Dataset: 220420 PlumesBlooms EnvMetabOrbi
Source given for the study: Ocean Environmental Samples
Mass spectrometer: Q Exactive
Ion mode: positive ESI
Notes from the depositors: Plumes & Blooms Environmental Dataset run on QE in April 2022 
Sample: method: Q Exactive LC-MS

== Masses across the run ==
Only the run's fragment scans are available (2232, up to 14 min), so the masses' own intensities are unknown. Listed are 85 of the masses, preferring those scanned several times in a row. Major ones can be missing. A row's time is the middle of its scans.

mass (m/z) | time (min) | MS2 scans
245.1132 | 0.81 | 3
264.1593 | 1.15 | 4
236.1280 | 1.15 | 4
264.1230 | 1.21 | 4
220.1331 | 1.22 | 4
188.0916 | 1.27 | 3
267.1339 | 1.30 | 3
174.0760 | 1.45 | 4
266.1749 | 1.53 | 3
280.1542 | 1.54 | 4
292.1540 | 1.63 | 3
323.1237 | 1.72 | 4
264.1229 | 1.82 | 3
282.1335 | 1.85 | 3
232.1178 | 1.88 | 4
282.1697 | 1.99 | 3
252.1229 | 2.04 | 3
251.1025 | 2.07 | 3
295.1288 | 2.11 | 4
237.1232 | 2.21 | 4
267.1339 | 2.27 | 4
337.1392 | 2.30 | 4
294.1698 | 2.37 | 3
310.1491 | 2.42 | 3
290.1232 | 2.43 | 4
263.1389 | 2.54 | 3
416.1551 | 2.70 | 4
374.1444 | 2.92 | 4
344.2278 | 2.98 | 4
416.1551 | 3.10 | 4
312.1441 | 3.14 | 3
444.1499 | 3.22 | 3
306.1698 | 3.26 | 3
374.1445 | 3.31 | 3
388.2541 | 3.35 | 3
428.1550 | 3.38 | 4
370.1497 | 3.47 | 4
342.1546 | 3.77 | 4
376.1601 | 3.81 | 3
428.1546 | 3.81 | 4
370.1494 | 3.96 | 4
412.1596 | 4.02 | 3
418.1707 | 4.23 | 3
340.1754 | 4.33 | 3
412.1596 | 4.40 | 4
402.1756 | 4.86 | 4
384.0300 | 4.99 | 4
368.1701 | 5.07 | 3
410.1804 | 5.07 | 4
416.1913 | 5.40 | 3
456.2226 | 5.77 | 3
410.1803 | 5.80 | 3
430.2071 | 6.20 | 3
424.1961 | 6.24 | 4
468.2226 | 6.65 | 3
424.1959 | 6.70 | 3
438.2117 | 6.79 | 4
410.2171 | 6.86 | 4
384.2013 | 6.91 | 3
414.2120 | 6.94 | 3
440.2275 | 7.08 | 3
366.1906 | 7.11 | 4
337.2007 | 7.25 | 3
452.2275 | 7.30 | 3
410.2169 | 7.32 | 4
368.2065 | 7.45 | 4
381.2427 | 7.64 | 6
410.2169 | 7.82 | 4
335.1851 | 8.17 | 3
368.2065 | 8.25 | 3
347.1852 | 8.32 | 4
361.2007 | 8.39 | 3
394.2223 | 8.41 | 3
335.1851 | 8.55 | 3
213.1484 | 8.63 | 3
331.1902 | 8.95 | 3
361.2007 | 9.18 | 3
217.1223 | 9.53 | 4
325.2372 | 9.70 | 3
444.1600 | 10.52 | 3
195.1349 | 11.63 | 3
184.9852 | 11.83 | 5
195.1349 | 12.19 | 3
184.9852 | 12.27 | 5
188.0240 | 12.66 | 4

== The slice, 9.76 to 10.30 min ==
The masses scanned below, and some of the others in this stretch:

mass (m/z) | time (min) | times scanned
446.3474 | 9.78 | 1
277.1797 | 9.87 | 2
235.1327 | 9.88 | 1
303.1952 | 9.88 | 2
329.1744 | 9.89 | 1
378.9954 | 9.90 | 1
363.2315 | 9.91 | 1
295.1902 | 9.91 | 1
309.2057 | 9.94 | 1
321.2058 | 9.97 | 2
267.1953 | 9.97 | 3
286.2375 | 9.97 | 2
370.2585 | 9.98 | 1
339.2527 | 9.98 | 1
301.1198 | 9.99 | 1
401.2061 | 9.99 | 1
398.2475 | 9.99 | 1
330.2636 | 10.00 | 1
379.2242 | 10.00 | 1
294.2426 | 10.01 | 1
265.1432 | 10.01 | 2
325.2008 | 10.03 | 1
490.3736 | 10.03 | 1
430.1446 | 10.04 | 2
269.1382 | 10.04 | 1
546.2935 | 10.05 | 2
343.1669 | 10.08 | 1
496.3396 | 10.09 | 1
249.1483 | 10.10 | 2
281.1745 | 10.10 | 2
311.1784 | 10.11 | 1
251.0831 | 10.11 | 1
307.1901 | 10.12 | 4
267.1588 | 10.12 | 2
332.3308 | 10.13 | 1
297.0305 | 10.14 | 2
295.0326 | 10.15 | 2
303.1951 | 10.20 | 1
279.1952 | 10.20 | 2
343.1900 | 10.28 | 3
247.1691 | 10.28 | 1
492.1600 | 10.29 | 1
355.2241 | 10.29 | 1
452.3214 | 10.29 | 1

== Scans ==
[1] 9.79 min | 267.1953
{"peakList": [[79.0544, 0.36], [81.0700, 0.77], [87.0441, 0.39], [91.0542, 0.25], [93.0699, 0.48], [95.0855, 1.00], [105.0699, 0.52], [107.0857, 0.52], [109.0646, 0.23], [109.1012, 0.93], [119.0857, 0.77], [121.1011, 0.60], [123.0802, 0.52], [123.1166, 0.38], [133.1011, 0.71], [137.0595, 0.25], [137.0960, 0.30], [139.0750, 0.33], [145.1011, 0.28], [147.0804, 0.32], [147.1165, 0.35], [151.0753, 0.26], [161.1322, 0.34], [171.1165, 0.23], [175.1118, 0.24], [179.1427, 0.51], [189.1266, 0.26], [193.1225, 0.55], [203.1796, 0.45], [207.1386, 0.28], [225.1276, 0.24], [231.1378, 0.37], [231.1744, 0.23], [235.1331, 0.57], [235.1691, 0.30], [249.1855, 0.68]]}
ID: Ion formula C16H27O3+; adduct and structure open. Estimated probability 1.00.
Peak formulas, by exact mass:
  79.0544 C6H7+
  81.0700 C6H9+
  87.0441 C4H7O2+
  91.0542 C7H7+
  93.0699 C7H9+
  95.0855 C7H11+
  105.0699 C8H9+
  107.0857 C8H11+
  109.0646 C7H9O+
  109.1012 C8H13+
  119.0857 C9H11+
  121.1011 C9H13+
  123.0802 C8H11O+
  123.1166 C9H15+
  133.1011 C10H13+
  137.0595 C8H9O2+
  137.0960 C9H13O+
  139.0750 C8H11O2+
  145.1011 C11H13+
  147.1165 C11H15+
  151.0753 C9H11O2+
  161.1322 C12H17+
  171.1165 C13H15+
  179.1427 C12H19O+
  189.1266 C13H17O+
  193.1225 C12H17O2+
  203.1796 C15H23+
  207.1386 C13H19O2+
  231.1744 C16H23O+
  235.1691 C15H23O2+
  249.1855 C16H25O2+

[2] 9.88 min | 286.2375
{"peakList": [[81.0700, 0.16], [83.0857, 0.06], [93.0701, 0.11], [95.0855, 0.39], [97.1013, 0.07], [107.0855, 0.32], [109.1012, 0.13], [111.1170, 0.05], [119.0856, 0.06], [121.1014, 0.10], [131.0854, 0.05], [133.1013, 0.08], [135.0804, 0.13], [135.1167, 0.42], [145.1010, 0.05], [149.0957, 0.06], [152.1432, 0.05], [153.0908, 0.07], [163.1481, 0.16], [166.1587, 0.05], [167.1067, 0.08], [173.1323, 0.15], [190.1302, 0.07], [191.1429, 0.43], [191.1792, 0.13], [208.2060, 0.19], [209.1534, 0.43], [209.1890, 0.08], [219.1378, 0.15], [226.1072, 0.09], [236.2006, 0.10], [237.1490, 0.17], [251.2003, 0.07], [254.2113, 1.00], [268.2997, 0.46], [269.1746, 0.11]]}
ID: Ion formula C16H32NO3+; adduct and structure open. Estimated probability 1.00.
Peak formulas, by exact mass:
  81.0700 C6H9+
  83.0857 C6H11+
  93.0701 C7H9+
  95.0855 C7H11+
  97.1013 C7H13+
  107.0855 C8H11+
  109.1012 C8H13+
  111.1170 C8H15+
  119.0856 C9H11+
  121.1014 C9H13+
  131.0854 C10H11+
  133.1013 C10H13+
  135.0804 C9H11O+
  135.1167 C10H15+
  145.1010 C11H13+
  149.0957 C10H13O+
  152.1432 C10H18N+
  153.0908 C9H13O2+
  166.1587 C11H20N+
  173.1323 C13H17+
  191.1429 C13H19O+
  191.1792 C14H23+
  208.2060 C14H26N+
  209.1534 C13H21O2+
  209.1890 C14H25O+
  236.2006 C15H26NO+
  251.2003 C16H27O2+
  254.2113 C15H28NO2+

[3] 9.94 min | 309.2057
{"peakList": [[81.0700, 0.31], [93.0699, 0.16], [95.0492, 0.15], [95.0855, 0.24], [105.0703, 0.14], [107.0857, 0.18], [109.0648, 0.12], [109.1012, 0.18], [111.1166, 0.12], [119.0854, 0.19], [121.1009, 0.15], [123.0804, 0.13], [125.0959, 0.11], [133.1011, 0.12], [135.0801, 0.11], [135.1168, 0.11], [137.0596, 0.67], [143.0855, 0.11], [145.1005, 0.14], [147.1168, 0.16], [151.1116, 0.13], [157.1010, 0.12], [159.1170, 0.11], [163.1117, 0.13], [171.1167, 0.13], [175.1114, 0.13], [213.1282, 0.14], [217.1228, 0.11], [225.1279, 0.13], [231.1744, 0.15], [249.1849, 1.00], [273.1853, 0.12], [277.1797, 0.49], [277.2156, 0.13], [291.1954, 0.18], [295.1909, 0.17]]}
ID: Ion formula C18H29O4+; adduct and structure open. Estimated probability 0.98.
Peak formulas, by exact mass:
  81.0700 C6H9+
  93.0699 C7H9+
  95.0492 C6H7O+
  95.0855 C7H11+
  105.0703 C8H9+
  107.0857 C8H11+
  109.0648 C7H9O+
  109.1012 C8H13+
  111.1166 C8H15+
  119.0854 C9H11+
  121.1009 C9H13+
  123.0804 C8H11O+
  125.0959 C8H13O+
  133.1011 C10H13+
  135.0801 C9H11O+
  135.1168 C10H15+
  137.0596 C8H9O2+
  143.0855 C11H11+
  145.1005 C11H13+
  147.1168 C11H15+
  151.1116 C10H15O+
  157.1010 C12H13+
  159.1170 C12H15+
  163.1117 C11H15O+
  175.1114 C12H15O+
  213.1282 C15H17O+
  225.1279 C16H17O+
  231.1744 C16H23O+
  249.1849 C16H25O2+
  273.1853 C18H25O2+
  277.1797 C17H25O3+
  291.1954 C18H27O3+
  295.1909 C17H27O4+

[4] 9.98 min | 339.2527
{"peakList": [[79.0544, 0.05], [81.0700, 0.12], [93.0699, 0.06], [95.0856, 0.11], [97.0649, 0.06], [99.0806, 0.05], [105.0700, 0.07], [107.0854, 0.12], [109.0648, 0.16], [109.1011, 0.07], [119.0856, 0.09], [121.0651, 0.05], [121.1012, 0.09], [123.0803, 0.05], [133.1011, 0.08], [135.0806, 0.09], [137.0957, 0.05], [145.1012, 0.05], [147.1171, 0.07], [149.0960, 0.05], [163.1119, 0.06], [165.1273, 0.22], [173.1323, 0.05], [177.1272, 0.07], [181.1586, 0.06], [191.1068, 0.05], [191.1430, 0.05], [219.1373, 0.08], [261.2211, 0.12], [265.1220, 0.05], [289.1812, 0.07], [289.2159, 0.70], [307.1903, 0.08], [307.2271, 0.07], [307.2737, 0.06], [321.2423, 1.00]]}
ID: C20H35O4+; most likely C20H34O4 as [M+H]+. No structure assigned. Estimated probability 0.97.
Peak formulas, by exact mass:
  79.0544 C6H7+
  81.0700 C6H9+
  93.0699 C7H9+
  95.0856 C7H11+
  97.0649 C6H9O+
  99.0806 C6H11O+
  105.0700 C8H9+
  107.0854 C8H11+
  109.0648 C7H9O+
  109.1011 C8H13+
  119.0856 C9H11+
  121.0651 C8H9O+
  121.1012 C9H13+
  123.0803 C8H11O+
  133.1011 C10H13+
  135.0806 C9H11O+
  137.0957 C9H13O+
  145.1012 C11H13+
  147.1171 C11H15+
  149.0960 C10H13O+
  163.1119 C11H15O+
  165.1273 C11H17O+
  173.1323 C13H17+
  177.1272 C12H17O+
  181.1586 C12H21O+
  191.1430 C13H19O+
  261.2211 C18H29O+
  289.2159 C19H29O2+
  307.2271 C19H31O3+
  321.2423 C20H33O3+

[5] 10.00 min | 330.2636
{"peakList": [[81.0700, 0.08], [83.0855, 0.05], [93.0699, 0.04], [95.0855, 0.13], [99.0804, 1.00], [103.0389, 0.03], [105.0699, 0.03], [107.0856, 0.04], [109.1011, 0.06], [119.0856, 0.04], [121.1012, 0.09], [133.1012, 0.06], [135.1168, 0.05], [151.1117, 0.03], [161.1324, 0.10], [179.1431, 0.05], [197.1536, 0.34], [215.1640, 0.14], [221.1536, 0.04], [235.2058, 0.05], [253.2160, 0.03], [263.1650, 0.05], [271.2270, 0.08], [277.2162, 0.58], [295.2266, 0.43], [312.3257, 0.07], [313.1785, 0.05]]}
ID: C18H36NO4+; most likely C18H32O4 as [M+NH4]+. No structure assigned. Estimated probability 0.94.
Peak formulas, by exact mass:
  81.0700 C6H9+
  83.0855 C6H11+
  95.0855 C7H11+
  99.0804 C6H11O+
  107.0856 C8H11+
  109.1011 C8H13+
  119.0856 C9H11+
  121.1012 C9H13+
  133.1012 C10H13+
  135.1168 C10H15+
  161.1324 C12H17+
  179.1431 C12H19O+
  197.1536 C12H21O2+
  215.1640 C12H23O3+
  235.2058 C16H27O+
  271.2270 C16H31O3+
  277.2162 C18H29O2+
  295.2266 C18H31O3+

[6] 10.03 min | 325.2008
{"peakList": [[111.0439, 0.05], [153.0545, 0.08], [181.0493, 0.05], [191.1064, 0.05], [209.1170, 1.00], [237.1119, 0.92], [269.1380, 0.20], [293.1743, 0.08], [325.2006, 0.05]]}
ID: Best ion formula, uncertain: C18H29O5+. Estimated probability 0.84.
Peak formulas, by exact mass:
  111.0439 C6H7O2+
  153.0545 C8H9O3+
  181.0493 C9H9O4+
  191.1064 C12H15O2+
  209.1170 C12H17O3+
  237.1119 C13H17O4+
  269.1380 C14H21O5+
  293.1743 C17H25O4+
  325.2006 C18H29O5+ (precursor)

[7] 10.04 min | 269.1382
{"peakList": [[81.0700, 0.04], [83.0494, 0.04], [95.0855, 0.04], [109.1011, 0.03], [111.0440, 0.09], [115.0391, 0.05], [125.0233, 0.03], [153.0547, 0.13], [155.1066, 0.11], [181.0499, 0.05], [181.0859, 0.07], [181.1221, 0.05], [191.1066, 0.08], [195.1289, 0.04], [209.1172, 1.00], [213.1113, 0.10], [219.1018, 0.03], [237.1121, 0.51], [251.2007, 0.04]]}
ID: Ion formula C14H21O5+; adduct and structure open. Estimated probability 1.00.
Peak formulas, by exact mass:
  95.0855 C7H11+
  111.0440 C6H7O2+
  115.0391 C5H7O3+
  153.0547 C8H9O3+
  155.1066 C9H15O2+
  181.0499 C9H9O4+
  181.0859 C10H13O3+
  181.1221 C11H17O2+
  191.1066 C12H15O2+
  209.1172 C12H17O3+
  213.1113 C11H17O4+
  237.1121 C13H17O4+

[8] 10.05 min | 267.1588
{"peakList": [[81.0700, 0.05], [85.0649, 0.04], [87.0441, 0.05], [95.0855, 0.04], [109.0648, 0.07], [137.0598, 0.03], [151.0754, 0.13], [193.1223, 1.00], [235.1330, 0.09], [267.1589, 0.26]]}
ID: Ion formula C15H23O4+; adduct and structure open. Estimated probability 1.00.
Peak formulas, by exact mass:
  81.0700 C6H9+
  87.0441 C4H7O2+
  95.0855 C7H11+
  109.0648 C7H9O+
  151.0754 C9H11O2+
  193.1223 C12H17O2+
  235.1330 C14H19O3+
  267.1589 C15H23O4+ (precursor)

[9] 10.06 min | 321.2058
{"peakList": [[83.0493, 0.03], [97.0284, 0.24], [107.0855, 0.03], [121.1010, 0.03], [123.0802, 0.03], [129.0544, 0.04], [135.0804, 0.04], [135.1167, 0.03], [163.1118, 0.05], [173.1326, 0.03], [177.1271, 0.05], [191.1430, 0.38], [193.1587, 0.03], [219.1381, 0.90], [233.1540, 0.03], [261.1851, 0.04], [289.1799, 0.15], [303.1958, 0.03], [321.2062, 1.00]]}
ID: C19H29O4+; most likely C19H28O4 as [M+H]+. No structure assigned. Estimated probability 0.72.
Peak formulas, by exact mass:
  97.0284 C5H5O2+
  129.0544 C6H9O3+
  135.0804 C9H11O+
  163.1118 C11H15O+
  177.1271 C12H17O+
  191.1430 C13H19O+
  219.1381 C14H19O2+
  289.1799 C18H25O3+
  321.2062 C19H29O4+ (precursor)

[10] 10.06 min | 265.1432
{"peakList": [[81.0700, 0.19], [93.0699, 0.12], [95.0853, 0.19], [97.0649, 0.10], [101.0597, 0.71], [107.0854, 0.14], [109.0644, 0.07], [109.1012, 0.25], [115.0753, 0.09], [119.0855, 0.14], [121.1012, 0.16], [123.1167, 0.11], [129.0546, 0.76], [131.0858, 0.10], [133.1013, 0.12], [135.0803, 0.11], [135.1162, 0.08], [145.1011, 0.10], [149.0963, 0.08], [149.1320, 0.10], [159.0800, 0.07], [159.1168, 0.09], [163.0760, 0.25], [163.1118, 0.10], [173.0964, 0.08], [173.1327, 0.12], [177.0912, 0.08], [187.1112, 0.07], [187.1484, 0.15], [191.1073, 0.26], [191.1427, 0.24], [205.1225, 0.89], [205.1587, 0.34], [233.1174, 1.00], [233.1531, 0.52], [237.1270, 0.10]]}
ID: C15H21O4+; most likely C15H20O4 as [M+H]+. No structure assigned. Estimated probability 0.99.
Peak formulas, by exact mass:
  81.0700 C6H9+
  93.0699 C7H9+
  95.0853 C7H11+
  97.0649 C6H9O+
  101.0597 C5H9O2+
  107.0854 C8H11+
  109.0644 C7H9O+
  109.1012 C8H13+
  115.0753 C6H11O2+
  119.0855 C9H11+
  121.1012 C9H13+
  123.1167 C9H15+
  129.0546 C6H9O3+
  131.0858 C10H11+
  133.1013 C10H13+
  135.0803 C9H11O+
  135.1162 C10H15+
  145.1011 C11H13+
  149.0963 C10H13O+
  149.1320 C11H17+
  159.0800 C11H11O+
  159.1168 C12H15+
  163.0760 C10H11O2+
  163.1118 C11H15O+
  173.0964 C12H13O+
  173.1327 C13H17+
  177.0912 C11H13O2+
  187.1112 C13H15O+
  187.1484 C14H19+
  191.1073 C12H15O2+
  191.1427 C13H19O+
  205.1225 C13H17O2+
  233.1174 C14H17O3+

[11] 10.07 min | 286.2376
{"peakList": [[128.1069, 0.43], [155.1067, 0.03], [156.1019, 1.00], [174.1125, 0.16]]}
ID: C16H32NO3+; most likely C16H31NO3 as [M+H]+. No structure assigned. Estimated probability 0.71.
Peak formulas, by exact mass:
  128.1069 C7H14NO+
  156.1019 C8H14NO2+
  174.1125 C8H16NO3+

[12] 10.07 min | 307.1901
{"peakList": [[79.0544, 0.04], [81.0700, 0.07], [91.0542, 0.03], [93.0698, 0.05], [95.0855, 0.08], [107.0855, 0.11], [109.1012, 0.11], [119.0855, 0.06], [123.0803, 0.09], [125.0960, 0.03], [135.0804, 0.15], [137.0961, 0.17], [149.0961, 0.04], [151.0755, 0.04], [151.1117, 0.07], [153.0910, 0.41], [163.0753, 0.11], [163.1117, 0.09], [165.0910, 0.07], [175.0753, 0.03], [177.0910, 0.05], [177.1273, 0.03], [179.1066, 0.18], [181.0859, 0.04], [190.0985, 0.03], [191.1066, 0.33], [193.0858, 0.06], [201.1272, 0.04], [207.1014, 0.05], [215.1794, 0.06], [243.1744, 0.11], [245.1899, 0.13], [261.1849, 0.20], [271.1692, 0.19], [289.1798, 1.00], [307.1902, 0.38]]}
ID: Ion formula C18H27O4+; adduct and structure open. Estimated probability 1.00.
Peak formulas, by exact mass:
  79.0544 C6H7+
  81.0700 C6H9+
  93.0698 C7H9+
  95.0855 C7H11+
  107.0855 C8H11+
  109.1012 C8H13+
  119.0855 C9H11+
  123.0803 C8H11O+
  135.0804 C9H11O+
  137.0961 C9H13O+
  151.0755 C9H11O2+
  151.1117 C10H15O+
  153.0910 C9H13O2+
  163.0753 C10H11O2+
  163.1117 C11H15O+
  165.0910 C10H13O2+
  177.0910 C11H13O2+
  179.1066 C11H15O2+
  191.1066 C12H15O2+
  193.0858 C11H13O3+
  201.1272 C14H17O+
  207.1014 C12H15O3+
  215.1794 C16H23+
  243.1744 C17H23O+
  245.1899 C17H25O+
  261.1849 C17H25O2+
  271.1692 C18H23O2+
  289.1798 C18H25O3+
  307.1902 C18H27O4+ (precursor)

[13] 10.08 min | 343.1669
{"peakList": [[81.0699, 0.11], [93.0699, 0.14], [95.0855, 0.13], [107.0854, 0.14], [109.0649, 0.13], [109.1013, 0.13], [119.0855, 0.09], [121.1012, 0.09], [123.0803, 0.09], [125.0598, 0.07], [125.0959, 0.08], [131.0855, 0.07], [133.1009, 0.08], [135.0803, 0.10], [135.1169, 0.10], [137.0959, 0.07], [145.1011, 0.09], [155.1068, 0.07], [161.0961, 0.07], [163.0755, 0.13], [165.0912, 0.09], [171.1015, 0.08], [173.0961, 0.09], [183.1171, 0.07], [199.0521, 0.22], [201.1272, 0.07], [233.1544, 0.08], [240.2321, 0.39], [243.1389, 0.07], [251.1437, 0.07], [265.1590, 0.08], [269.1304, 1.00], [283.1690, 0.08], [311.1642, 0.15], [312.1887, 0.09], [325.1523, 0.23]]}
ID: Small ions: 171.1015 C9H15O3+, 165.0912 C10H13O2+, 155.1068 C9H15O2+, 145.1011 C11H13+, 137.0959 C9H13O+, 135.1169 C10H15+, 135.0803 C9H11O+, 133.1009 C10H13+, 131.0855 C10H11+, 125.0959 C8H13O+, 125.0598 C7H9O2+, 123.0803 C8H11O+, 121.1012 C9H13+, 119.0855 C9H11+, 109.1013 C8H13+, 109.0649 C7H9O+, 107.0854 C8H11+, 95.0855 C7H11+, 93.0699 C7H9+, 81.0699 C6H9+. Formula: undetermined. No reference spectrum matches.

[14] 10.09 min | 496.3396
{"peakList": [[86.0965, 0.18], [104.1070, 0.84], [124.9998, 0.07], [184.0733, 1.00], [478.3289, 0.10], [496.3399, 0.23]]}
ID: [M+H]+ of LPC 16:0, C24H50NO7P (rule-based lipid annotation). Branching and the place of the chain on the backbone are not determined.
Peak formulas, by exact mass:
  86.0965 C5H12N+
  104.1070 C5H14NO+
  124.9998 C2H6O4P+
  184.0733 C5H15NO4P+
  478.3289 C24H49NO6P+
  496.3399 C24H51NO7P+ (precursor)

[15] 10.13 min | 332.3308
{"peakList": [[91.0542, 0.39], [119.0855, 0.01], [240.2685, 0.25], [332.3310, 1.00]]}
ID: Benzyl-dimethyl-tetradecylammonium, CCCCCCCCCCCCCC[N+](C)(C)Cc1ccccc1 or a close isomer (C23H42N, [M]+). Estimated probability 0.99. Likely class: Benzene and substituted derivatives.
Peak formulas, by exact mass:
  91.0542 C7H7+
  240.2685 C16H34N+
  332.3310 C23H42N+ (precursor)

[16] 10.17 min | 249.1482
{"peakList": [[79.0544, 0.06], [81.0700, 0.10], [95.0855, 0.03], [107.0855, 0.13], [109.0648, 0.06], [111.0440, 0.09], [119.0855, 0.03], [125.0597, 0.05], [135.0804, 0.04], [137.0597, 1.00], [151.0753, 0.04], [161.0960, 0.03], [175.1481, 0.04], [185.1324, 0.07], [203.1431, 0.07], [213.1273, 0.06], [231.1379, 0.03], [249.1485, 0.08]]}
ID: Ion formula C15H21O3+; adduct and structure open. Estimated probability 1.00.
Peak formulas, by exact mass:
  79.0544 C6H7+
  81.0700 C6H9+
  107.0855 C8H11+
  109.0648 C7H9O+
  111.0440 C6H7O2+
  125.0597 C7H9O2+
  137.0597 C8H9O2+
  175.1481 C13H19+
  185.1324 C14H17+
  203.1431 C14H19O+
  213.1273 C15H17O+
  249.1485 C15H21O3+ (precursor)

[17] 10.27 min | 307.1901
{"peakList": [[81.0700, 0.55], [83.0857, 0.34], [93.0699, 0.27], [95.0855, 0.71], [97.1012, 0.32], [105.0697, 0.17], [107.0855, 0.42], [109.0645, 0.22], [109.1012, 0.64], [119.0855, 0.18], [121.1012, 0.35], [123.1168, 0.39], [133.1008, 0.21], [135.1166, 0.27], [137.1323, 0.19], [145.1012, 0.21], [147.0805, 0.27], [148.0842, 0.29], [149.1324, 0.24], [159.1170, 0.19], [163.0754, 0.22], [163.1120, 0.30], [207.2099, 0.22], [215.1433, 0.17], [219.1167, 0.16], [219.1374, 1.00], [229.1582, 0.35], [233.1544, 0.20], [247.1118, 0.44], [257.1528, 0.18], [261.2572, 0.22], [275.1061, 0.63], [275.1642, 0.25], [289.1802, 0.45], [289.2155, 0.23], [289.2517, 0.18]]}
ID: Ion formula C18H27O4+; adduct and structure open. Estimated probability 0.97.
Peak formulas, by exact mass:
  81.0700 C6H9+
  83.0857 C6H11+
  93.0699 C7H9+
  95.0855 C7H11+
  97.1012 C7H13+
  105.0697 C8H9+
  107.0855 C8H11+
  109.0645 C7H9O+
  109.1012 C8H13+
  119.0855 C9H11+
  121.1012 C9H13+
  123.1168 C9H15+
  133.1008 C10H13+
  135.1166 C10H15+
  137.1323 C10H17+
  145.1012 C11H13+
  147.0805 C10H11O+
  149.1324 C11H17+
  159.1170 C12H15+
  163.0754 C10H11O2+
  163.1120 C11H15O+
  207.2099 C15H27+
  215.1433 C15H19O+
  219.1167 C17H15+
  219.1374 C14H19O2+
  229.1582 C16H21O+
  233.1544 C15H21O2+
  257.1528 C17H21O2+
  275.1642 C17H23O3+
  289.1802 C18H25O3+

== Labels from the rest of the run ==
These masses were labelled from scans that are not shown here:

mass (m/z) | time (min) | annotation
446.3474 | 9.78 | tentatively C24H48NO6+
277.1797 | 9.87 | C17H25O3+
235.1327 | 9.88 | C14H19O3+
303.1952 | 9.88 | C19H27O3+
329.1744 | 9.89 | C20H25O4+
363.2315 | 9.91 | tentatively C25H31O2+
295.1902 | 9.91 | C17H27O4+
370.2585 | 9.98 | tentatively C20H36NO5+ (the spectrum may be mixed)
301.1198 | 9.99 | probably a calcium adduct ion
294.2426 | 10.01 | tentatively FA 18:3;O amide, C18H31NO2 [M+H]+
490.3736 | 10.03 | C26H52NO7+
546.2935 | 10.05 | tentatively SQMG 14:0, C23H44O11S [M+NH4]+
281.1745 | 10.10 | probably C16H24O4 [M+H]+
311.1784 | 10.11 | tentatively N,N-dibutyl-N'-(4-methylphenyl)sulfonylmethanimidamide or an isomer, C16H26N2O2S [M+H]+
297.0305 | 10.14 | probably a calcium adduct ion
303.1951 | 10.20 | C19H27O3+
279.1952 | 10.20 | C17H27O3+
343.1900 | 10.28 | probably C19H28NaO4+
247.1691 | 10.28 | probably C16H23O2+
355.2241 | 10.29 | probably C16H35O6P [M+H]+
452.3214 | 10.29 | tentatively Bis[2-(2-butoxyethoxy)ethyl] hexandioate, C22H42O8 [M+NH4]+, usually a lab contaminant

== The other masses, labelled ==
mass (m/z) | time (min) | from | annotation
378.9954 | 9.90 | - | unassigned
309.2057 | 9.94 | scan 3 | C18H29O4+
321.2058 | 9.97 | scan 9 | probably C19H28O4 [M+H]+
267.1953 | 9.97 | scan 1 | C16H27O3+
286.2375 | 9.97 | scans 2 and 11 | probably C16H31NO3 [M+H]+
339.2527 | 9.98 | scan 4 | probably C20H34O4 [M+H]+
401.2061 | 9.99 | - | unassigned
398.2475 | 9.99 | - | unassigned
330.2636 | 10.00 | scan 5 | probably C18H32O4 [M+NH4]+
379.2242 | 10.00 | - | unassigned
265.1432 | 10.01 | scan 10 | probably C15H20O4 [M+H]+
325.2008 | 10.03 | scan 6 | tentatively C18H29O5+
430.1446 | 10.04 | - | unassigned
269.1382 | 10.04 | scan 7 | C14H21O5+
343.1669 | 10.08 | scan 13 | unassigned
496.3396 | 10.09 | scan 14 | LPC 16:0, C24H50NO7P [M+H]+
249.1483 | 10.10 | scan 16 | C15H21O3+
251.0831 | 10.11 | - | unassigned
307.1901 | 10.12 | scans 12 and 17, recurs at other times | C18H27O4+ (perhaps background, or a peak's tail)
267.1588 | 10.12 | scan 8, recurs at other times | C15H23O4+ (perhaps background, or a peak's tail)
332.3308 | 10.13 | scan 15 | Benzyl-dimethyl-tetradecylammonium or an isomer, C23H42N [M]+, usually a lab contaminant
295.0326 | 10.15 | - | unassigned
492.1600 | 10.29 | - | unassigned